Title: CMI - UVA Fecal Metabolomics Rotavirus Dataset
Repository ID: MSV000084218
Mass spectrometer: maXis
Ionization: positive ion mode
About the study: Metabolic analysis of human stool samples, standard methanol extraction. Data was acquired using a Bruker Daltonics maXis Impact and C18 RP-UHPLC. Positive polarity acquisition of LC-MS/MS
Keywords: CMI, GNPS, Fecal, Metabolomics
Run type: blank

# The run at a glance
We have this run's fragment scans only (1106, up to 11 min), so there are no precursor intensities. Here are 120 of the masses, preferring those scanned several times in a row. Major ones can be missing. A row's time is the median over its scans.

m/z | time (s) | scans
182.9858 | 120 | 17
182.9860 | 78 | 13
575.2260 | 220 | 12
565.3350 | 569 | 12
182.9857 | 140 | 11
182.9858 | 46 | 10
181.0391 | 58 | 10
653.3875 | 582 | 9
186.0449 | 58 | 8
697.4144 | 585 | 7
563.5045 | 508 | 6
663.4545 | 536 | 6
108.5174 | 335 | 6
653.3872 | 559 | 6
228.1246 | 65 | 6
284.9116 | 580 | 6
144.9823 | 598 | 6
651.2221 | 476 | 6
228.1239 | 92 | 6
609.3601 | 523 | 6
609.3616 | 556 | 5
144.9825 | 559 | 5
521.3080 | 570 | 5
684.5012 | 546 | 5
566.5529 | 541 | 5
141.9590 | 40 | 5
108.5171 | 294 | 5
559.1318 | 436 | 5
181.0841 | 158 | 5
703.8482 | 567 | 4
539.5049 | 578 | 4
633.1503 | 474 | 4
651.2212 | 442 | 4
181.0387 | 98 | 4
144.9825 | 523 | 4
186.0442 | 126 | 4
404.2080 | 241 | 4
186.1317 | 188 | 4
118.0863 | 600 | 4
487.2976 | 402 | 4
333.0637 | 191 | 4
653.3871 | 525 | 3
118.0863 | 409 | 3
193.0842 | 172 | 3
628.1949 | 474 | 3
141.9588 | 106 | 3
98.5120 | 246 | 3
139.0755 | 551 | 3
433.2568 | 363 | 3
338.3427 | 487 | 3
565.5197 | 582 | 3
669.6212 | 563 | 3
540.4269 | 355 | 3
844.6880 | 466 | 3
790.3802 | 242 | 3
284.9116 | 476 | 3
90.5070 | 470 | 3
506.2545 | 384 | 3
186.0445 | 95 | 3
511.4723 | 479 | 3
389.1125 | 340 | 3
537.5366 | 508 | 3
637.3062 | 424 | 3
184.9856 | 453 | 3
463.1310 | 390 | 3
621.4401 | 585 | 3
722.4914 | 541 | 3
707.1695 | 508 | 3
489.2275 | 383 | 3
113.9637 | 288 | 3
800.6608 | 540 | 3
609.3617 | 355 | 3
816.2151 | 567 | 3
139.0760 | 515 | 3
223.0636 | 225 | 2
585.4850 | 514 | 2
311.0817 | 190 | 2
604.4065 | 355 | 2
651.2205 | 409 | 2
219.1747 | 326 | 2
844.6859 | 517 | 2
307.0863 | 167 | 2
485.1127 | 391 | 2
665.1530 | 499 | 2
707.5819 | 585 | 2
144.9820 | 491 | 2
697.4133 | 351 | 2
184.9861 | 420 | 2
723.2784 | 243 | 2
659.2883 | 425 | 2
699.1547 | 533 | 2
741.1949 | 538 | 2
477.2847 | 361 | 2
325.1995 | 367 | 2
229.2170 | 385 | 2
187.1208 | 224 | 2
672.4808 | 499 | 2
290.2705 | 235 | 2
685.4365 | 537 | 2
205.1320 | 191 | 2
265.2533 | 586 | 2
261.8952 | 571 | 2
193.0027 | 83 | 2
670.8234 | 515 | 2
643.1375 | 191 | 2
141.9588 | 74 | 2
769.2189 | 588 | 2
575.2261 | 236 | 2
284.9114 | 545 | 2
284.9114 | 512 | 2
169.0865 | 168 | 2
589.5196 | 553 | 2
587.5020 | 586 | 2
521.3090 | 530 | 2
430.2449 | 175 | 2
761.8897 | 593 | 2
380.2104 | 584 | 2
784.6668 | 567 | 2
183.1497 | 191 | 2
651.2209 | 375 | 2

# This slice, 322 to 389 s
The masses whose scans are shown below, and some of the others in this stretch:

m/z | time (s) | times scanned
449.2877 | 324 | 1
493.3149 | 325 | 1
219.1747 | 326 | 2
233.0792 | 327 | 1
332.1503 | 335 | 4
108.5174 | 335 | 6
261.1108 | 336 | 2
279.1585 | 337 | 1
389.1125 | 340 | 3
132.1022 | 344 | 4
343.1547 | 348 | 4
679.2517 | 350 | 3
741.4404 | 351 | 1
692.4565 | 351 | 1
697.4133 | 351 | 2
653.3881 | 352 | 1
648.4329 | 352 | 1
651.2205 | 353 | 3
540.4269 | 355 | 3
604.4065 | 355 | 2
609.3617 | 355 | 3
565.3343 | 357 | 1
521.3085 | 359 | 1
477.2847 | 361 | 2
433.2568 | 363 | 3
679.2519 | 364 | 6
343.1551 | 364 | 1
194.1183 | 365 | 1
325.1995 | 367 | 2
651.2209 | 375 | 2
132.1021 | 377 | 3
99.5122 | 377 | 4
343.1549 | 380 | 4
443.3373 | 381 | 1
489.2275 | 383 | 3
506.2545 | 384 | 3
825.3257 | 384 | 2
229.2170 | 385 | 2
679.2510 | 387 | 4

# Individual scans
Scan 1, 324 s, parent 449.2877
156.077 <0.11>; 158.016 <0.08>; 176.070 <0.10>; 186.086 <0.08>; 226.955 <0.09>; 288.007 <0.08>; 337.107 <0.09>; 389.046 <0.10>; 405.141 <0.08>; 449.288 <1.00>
Tentative composition C24H42NaO6+. Another ion of the same compound would help confirm this.

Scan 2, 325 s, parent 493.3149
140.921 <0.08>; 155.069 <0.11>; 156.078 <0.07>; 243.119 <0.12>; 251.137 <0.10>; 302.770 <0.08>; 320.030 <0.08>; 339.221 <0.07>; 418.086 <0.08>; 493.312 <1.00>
Tentative composition C26H46NaO7+. Another ion of the same compound would help confirm this.

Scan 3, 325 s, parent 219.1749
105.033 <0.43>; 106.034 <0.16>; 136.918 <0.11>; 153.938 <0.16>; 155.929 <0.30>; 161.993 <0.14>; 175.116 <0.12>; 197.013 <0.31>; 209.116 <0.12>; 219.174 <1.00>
Ion formula C15H23O+; adduct and structure open. Some main peaks are unassigned, so the spectrum may be mixed.

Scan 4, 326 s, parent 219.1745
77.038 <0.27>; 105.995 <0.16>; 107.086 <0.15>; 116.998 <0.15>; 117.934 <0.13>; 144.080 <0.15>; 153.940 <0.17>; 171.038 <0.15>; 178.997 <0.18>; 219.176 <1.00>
Ion formula C15H23O+; adduct and structure open. A better scan would help confirm this. Some main peaks are unassigned, so the spectrum may be mixed.

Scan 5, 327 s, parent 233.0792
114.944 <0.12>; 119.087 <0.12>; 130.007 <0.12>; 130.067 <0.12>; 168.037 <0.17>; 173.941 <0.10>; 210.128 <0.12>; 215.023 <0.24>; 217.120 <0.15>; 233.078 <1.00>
Tentative composition C11H14NaO4+. The call may need more than this one scan.

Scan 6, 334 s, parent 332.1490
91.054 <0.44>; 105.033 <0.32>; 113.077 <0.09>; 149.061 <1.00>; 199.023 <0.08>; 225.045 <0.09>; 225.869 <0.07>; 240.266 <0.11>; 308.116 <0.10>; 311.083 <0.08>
Tentative composition C18H22NO5+. A better scan would help confirm this.
Peak assignments: 91.054: C7H7+; 105.033: C7H5O+; 149.061: C9H9O2+

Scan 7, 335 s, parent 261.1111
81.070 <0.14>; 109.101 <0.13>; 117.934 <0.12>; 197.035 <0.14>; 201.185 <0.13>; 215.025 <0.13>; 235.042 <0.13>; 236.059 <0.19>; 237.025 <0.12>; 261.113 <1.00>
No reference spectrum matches. Formula: undetermined. By mass alone: 109.101 C8H13+, 81.070 C6H9+.

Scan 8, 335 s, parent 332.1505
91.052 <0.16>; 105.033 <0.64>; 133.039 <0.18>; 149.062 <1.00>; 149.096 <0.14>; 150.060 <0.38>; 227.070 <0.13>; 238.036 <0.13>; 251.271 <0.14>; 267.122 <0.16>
Tentative composition C18H22NO5+. Some main peaks are unassigned, so the spectrum may be mixed.

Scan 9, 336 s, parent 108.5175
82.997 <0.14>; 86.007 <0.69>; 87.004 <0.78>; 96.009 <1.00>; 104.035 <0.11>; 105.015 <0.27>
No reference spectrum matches. Formula: undetermined.

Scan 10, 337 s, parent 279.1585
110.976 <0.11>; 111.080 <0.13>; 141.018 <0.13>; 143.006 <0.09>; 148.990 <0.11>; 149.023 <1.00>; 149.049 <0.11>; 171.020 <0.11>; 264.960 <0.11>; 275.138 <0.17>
Ion C16H23O4+, likely [M+H]+ of C16H22O4; structure open. A better scan would help confirm this.
Candidates for C16H22O4 [M+H]+, with the chance of each: Octyl hydrogen phthalate, CCCCCCCCOC(=O)c1ccccc1C(=O)O, p=0.04; Diisobutyl phthalate, CC(C)COC(=O)c1ccccc1C(=O)OCC(C)C, p=0.04; Dibutyl phthalate, CCCCOC(=O)c1ccccc1C(=O)OCCCC, p=0.03; none of these, p=0.89
Peak assignments: 111.080: C7H11O+; 149.023: C8H5O3+

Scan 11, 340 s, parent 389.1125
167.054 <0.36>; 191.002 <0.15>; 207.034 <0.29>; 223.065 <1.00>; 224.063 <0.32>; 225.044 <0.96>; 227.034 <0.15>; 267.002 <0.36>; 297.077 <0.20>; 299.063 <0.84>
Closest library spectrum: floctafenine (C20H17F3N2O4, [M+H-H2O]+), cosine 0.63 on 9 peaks; too weak to name it. Formula: undetermined.

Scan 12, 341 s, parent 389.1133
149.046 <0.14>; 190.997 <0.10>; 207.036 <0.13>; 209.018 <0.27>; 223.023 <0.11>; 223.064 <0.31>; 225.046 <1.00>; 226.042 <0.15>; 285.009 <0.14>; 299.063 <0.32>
Reads as siloxane background ion.

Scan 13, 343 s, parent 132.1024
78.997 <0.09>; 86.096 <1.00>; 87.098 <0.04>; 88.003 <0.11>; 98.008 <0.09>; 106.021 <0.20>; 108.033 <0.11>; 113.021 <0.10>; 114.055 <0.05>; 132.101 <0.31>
Ion C6H14NO2+, likely [M+H]+ of C6H13NO2; structure open. A better scan would help confirm this.
Candidates for C6H13NO2 [M+H]+, with the chance of each: Leucine, CC(C)CC(N)C(=O)O, p=0.10; Isoleucine, CCC(C)C(N)C(=O)O, p=0.05; none of these, p=0.85
Peak assignments: 86.096: C5H12N+; 132.101: C6H14NO2+ precursor

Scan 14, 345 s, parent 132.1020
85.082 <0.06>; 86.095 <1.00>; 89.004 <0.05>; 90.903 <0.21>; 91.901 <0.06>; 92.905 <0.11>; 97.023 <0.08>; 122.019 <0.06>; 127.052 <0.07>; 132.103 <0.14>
Tentative composition C6H14NO2+.

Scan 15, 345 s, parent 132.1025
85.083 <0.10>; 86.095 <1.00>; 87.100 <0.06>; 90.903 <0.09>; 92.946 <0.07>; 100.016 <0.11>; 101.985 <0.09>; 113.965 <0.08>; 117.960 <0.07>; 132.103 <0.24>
Ion formula C6H14NO2+; adduct and structure open.

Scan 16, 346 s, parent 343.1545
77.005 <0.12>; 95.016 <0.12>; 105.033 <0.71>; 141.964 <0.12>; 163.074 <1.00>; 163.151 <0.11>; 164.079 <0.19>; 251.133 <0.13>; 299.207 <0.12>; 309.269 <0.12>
Ion formula C20H23O5+; adduct and structure open.

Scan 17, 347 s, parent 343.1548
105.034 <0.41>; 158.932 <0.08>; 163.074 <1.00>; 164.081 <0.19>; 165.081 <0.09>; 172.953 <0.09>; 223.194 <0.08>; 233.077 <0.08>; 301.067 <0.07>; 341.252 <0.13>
Ion formula C20H23O5+; adduct and structure open. Some main peaks are unassigned, so the spectrum may be mixed.

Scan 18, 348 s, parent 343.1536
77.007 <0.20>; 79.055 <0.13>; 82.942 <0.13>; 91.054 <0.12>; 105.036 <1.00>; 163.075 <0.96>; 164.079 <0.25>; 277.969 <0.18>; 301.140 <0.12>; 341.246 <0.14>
Tentative composition C20H23O5+. Some main peaks are unassigned, so the spectrum may be mixed.

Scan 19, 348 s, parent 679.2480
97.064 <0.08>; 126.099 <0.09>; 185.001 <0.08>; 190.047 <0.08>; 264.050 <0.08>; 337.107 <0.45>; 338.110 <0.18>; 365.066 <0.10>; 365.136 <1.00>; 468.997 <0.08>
Tentative composition C35H35N8O5S+.
Candidates for C35H34N8O5S [M+H]+, with the chance of each: [C-]#[N+]C(=Cc1cc2c(s1)-c1ccc(N(C)CCOC(=O)NCc3ccc(COc4nc(N)nc5nc[nH]c45)cc3)cc1C2(C)C)C(=O)OC, p=0.20; COC(=O)C(C#N)=Cc1cc2c(s1)-c1ccc(N(C)CCOC(=O)NCc3ccc(COc4nc(N)nc5nc[nH]c45)cc3)cc1C2(C)C, p=0.10; none of these, p=0.70
Peak assignments: 190.047: C5H8N3O5+

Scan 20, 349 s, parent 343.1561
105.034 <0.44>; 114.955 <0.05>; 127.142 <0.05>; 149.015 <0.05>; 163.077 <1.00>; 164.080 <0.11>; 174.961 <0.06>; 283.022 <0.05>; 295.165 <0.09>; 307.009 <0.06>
[M+H]+ of C20H22O5; best candidate, uncertain: Di(propylene glycol) dibenzoate, CC(COCC(C)OC(=O)c1ccccc1)OC(=O)c1ccccc1. A better scan would help confirm this.
Candidates for C20H22O5 [M+H]+, with the chance of each: Di(propylene glycol) dibenzoate, CC(COCC(C)OC(=O)c1ccccc1)OC(=O)c1ccccc1, p=0.56; 2-(2-benzoyloxypropoxy)propyl benzoate, CC(COC(=O)c1ccccc1)OCC(C)OC(=O)c1ccccc1, p=0.07; 3-(3-benzoyloxypropoxy)propyl benzoate, O=C(OCCCOCCCOC(=O)c1ccccc1)c1ccccc1, p=0.05; none of these, p=0.32
Peak assignments: 105.034: C7H5O+; 163.077: C10H11O2+

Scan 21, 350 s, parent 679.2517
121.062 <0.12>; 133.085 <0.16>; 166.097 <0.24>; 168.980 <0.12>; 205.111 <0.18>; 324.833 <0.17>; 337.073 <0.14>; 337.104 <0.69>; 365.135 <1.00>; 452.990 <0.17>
Tentative composition C36H35N6O8+.
Peak assignments: 121.062: C3H9N2O3+; 166.097: C6H10N6+•; 205.111: C12H15NO2+•

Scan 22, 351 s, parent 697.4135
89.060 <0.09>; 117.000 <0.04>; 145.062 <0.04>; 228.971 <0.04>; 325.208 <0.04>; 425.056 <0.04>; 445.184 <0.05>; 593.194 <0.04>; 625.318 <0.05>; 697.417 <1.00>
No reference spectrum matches. Formula: undetermined. By mass alone: 89.060 C4H9O2+. Commonly read as 89.060 (polyethylene glycol unit), though other structures fit.

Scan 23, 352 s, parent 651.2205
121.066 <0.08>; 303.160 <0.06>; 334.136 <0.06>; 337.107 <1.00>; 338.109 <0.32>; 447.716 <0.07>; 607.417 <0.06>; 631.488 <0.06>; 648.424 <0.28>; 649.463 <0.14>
Tentative composition C36H36NaO10+.
Peak assignments: 121.066: C8H9O+; 303.160: C18H23O4+

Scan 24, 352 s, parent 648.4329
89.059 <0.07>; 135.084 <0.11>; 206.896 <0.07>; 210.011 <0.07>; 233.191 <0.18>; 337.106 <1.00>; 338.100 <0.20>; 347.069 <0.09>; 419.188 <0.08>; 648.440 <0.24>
Tentative composition C33H62NO11+. The call may need more than this one scan.

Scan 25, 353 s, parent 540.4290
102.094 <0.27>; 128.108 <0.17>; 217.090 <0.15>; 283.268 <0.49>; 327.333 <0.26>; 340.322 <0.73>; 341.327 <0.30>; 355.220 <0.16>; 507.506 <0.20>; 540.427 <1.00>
Tentative composition C31H58NO6+.

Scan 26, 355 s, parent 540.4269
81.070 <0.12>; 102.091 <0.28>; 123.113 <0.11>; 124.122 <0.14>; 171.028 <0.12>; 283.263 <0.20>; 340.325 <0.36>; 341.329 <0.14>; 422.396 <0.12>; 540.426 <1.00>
Tentative composition C31H58NO6+.

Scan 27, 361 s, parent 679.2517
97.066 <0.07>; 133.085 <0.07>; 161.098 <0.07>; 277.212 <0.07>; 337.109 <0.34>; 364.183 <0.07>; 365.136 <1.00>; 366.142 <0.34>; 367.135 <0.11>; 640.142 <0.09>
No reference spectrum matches. Formula: undetermined. By mass alone: 97.066 C6H9O+.

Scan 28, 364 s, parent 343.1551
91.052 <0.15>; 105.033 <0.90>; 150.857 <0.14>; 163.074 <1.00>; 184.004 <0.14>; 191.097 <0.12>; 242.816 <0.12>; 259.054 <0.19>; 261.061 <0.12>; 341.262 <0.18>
Ion formula C20H23O5+; adduct and structure open.

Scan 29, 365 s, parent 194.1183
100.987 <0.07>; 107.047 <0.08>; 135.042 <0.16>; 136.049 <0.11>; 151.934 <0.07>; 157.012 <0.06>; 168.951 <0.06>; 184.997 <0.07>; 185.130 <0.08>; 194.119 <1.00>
Ion C11H16NO2+, likely [M+H]+ of C11H15NO2; structure open.

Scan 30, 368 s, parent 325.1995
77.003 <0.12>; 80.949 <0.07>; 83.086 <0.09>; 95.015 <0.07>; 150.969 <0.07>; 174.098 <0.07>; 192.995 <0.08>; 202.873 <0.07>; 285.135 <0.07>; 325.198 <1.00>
Tentative composition C16H30NaO5+. Another ion of the same compound would help confirm this.

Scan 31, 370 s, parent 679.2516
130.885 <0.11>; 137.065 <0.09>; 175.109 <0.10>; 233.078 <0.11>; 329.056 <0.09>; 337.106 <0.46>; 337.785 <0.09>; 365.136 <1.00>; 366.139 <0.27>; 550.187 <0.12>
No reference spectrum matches. Candidate ion formulas, none certain: C38H40NaO10+, score 0.13.

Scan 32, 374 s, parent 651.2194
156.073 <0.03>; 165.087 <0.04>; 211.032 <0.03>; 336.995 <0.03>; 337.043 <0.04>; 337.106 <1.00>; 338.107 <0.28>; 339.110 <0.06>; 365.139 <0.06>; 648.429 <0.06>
Tentative composition C36H36NaO10+.
Peak assignments: 337.106: C18H18NaO5+; 365.139: C22H21O5+

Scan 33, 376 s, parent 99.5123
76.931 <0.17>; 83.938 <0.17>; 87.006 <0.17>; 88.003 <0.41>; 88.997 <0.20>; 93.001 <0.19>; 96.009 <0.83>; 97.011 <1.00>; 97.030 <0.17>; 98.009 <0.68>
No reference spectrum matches. Formula: undetermined.

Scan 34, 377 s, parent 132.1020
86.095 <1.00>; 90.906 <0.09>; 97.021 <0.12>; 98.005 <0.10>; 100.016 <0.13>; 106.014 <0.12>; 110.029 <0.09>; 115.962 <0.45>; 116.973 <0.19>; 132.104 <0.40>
Ion formula C6H14NO2+; adduct and structure open. A better scan would help confirm this.

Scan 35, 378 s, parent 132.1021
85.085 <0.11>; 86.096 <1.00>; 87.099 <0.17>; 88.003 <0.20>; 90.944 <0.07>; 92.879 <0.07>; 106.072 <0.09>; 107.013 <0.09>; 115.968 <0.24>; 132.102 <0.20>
Ion formula C6H14NO2+; adduct and structure open. A better scan would help confirm this.

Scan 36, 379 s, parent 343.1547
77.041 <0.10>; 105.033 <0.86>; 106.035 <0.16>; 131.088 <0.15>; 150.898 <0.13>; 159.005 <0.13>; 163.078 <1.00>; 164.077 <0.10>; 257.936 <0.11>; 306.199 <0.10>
Ion formula C20H23O5+; adduct and structure open. Some main peaks are unassigned, so the spectrum may be mixed.

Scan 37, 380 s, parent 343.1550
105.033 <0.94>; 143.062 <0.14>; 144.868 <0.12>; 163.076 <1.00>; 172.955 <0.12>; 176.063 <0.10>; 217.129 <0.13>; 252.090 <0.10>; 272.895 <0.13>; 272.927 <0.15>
Likely Di(propylene glycol) dibenzoate, CC(COCC(C)OC(=O)c1ccccc1)OC(=O)c1ccccc1 or a close isomer (C20H22O5, [M+H]+).
Candidates for C20H22O5 [M+H]+, with the chance of each: Di(propylene glycol) dibenzoate, CC(COCC(C)OC(=O)c1ccccc1)OC(=O)c1ccccc1, p=0.39; 2-(2-benzoyloxypropoxy)propyl benzoate, CC(COC(=O)c1ccccc1)OCC(C)OC(=O)c1ccccc1, p=0.24; 3-(3-benzoyloxypropoxy)propyl benzoate, O=C(OCCCOCCCOC(=O)c1ccccc1)c1ccccc1, p=0.10; 3-(2-benzoyloxypropoxy)propyl benzoate, CC(COCCCOC(=O)c1ccccc1)OC(=O)c1ccccc1, p=0.04; none of these, p=0.23
Peak assignments: 105.033: C7H5O+; 163.076: C10H11O2+; 176.063: C14H8+•

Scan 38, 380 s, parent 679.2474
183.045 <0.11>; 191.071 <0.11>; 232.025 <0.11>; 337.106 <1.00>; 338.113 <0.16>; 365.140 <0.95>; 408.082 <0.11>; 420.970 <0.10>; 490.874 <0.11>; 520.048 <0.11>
Ion C35H35N8O5S+, likely [M+H]+ of C35H34N8O5S; structure open.
Candidates for C35H34N8O5S [M+H]+, with the chance of each: [C-]#[N+]C(=Cc1cc2c(s1)-c1ccc(N(C)CCOC(=O)NCc3ccc(COc4nc(N)nc5nc[nH]c45)cc3)cc1C2(C)C)C(=O)OC, p=0.29; COC(=O)C(C#N)=Cc1cc2c(s1)-c1ccc(N(C)CCOC(=O)NCc3ccc(COc4nc(N)nc5nc[nH]c45)cc3)cc1C2(C)C, p=0.14; none of these, p=0.57

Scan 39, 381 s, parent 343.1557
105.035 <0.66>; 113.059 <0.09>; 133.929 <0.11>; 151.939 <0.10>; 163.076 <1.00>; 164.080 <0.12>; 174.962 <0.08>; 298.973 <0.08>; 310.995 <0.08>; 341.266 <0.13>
[M+H]+ of C20H22O5; a weak lead is Di(propylene glycol) dibenzoate, CC(COCC(C)OC(=O)c1ccccc1)OC(=O)c1ccccc1 or something close to it.
Candidates for C20H22O5 [M+H]+, with the chance of each: Di(propylene glycol) dibenzoate, CC(COCC(C)OC(=O)c1ccccc1)OC(=O)c1ccccc1, p=0.41; 2-(2-benzoyloxypropoxy)propyl benzoate, CC(COC(=O)c1ccccc1)OCC(C)OC(=O)c1ccccc1, p=0.23; 3-(3-benzoyloxypropoxy)propyl benzoate, O=C(OCCCOCCCOC(=O)c1ccccc1)c1ccccc1, p=0.11; none of these, p=0.25
Peak assignments: 105.035: C7H5O+; 163.076: C10H11O2+

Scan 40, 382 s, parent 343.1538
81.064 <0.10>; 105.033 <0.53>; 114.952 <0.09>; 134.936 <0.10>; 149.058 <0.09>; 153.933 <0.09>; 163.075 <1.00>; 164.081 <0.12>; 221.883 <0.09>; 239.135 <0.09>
Likely Di(propylene glycol) dibenzoate, CC(COCC(C)OC(=O)c1ccccc1)OC(=O)c1ccccc1 or a close isomer (C20H22O5, [M+H]+). Likely class: Benzene and substituted derivatives.
Candidates for C20H22O5 [M+H]+, with the chance of each: Di(propylene glycol) dibenzoate, CC(COCC(C)OC(=O)c1ccccc1)OC(=O)c1ccccc1, p=0.43; 2-(2-benzoyloxypropoxy)propyl benzoate, CC(COC(=O)c1ccccc1)OCC(C)OC(=O)c1ccccc1, p=0.17; 3-(3-benzoyloxypropoxy)propyl benzoate, O=C(OCCCOCCCOC(=O)c1ccccc1)c1ccccc1, p=0.06; none of these, p=0.34
Peak assignments: 105.033: C7H5O+; 163.075: C10H11O2+

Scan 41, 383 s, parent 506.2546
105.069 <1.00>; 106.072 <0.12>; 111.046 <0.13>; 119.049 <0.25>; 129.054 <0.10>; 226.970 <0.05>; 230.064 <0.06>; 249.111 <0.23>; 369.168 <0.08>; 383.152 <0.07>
Ion C30H36NO6+, likely [M+NH4]+ of C30H32O6; structure open. A better scan would help confirm this.
Candidates for C30H32O6 [M+NH4]+, with the chance of each: Cc1ccc(C2OCC(C3OC(c4ccc(C)cc4)OC4COC(c5ccc(C)cc5)OC43)O2)cc1, p=0.14; none of these, p=0.86
Peak assignments: 105.069: C8H9+; 119.049: C8H7O+; 129.054: C6H9O3+

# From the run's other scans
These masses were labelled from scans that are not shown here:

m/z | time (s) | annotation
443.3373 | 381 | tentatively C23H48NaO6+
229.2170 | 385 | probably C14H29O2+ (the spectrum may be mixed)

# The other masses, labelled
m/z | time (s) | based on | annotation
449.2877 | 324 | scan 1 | tentatively C24H42NaO6+
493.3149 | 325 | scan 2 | tentatively C26H46NaO7+
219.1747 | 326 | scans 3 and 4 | probably C15H23O+ (the spectrum may be mixed)
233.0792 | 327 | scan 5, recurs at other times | tentatively C11H14NaO4+ (perhaps background, or a peak's tail)
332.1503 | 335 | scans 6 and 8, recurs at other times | tentatively C18H22NO5+ (perhaps background, or a peak's tail)
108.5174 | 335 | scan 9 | not assigned
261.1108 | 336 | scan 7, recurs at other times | not assigned (perhaps background, or a peak's tail)
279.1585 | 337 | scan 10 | probably C16H22O4 [M+H]+
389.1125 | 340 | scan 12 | probably a siloxane background ion
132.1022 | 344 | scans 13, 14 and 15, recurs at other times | probably C6H13NO2 [M+H]+ (perhaps background, or a peak's tail)
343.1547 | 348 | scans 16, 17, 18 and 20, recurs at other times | tentatively Di(propylene glycol) dibenzoate, C20H22O5 [M+H]+, usually a lab contaminant (perhaps background, or a peak's tail)
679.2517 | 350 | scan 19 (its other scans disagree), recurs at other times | tentatively C35H35N8O5S+ (perhaps background, or a peak's tail)
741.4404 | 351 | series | probably an ethoxylated polymer, one of a series 44.026 Da apart in neutral mass
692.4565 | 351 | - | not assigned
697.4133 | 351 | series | probably an ethoxylated polymer, one of a series 44.026 Da apart in neutral mass
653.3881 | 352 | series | probably an ethoxylated polymer, one of a series 44.026 Da apart in neutral mass
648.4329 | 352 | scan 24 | tentatively C33H62NO11+
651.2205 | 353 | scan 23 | tentatively C36H36NaO10+
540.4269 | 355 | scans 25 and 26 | tentatively C31H58NO6+
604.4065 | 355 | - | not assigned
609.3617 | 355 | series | probably an ethoxylated polymer, one of a series 44.026 Da apart in neutral mass
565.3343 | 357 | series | probably an ethoxylated polymer, one of a series 44.026 Da apart in neutral mass
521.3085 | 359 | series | probably an ethoxylated polymer, one of a series 44.026 Da apart in neutral mass
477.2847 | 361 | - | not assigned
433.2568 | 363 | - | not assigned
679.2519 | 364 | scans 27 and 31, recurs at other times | not assigned (perhaps background, or a peak's tail)
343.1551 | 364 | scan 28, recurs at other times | probably C20H23O5+ (perhaps background, or a peak's tail)
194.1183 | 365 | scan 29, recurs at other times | probably C11H15NO2 [M+H]+ (perhaps background, or a peak's tail)
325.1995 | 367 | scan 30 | tentatively C16H30NaO5+
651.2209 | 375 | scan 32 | tentatively C36H36NaO10+
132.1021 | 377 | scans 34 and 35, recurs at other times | probably C6H14NO2+ (perhaps background, or a peak's tail)
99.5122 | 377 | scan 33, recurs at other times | not assigned (perhaps background, or a peak's tail)
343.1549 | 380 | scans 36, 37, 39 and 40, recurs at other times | likely Di(propylene glycol) dibenzoate or an isomer, C20H22O5 [M+H]+, usually a lab contaminant (perhaps background, or a peak's tail)
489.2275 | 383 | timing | probably [M+H]+ of the molecule that gives 506.2545 (C30H32O6)
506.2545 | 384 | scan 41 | probably C30H32O6 [M+NH4]+
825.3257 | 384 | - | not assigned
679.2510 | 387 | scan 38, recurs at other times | probably C35H34N8O5S [M+H]+ (perhaps background, or a peak's tail)

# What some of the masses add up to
- At 384 s, 2 masses probably come from one molecule, C30H32O6: 506.2545 [M+NH4]+ and 489.2275 [M+H]+.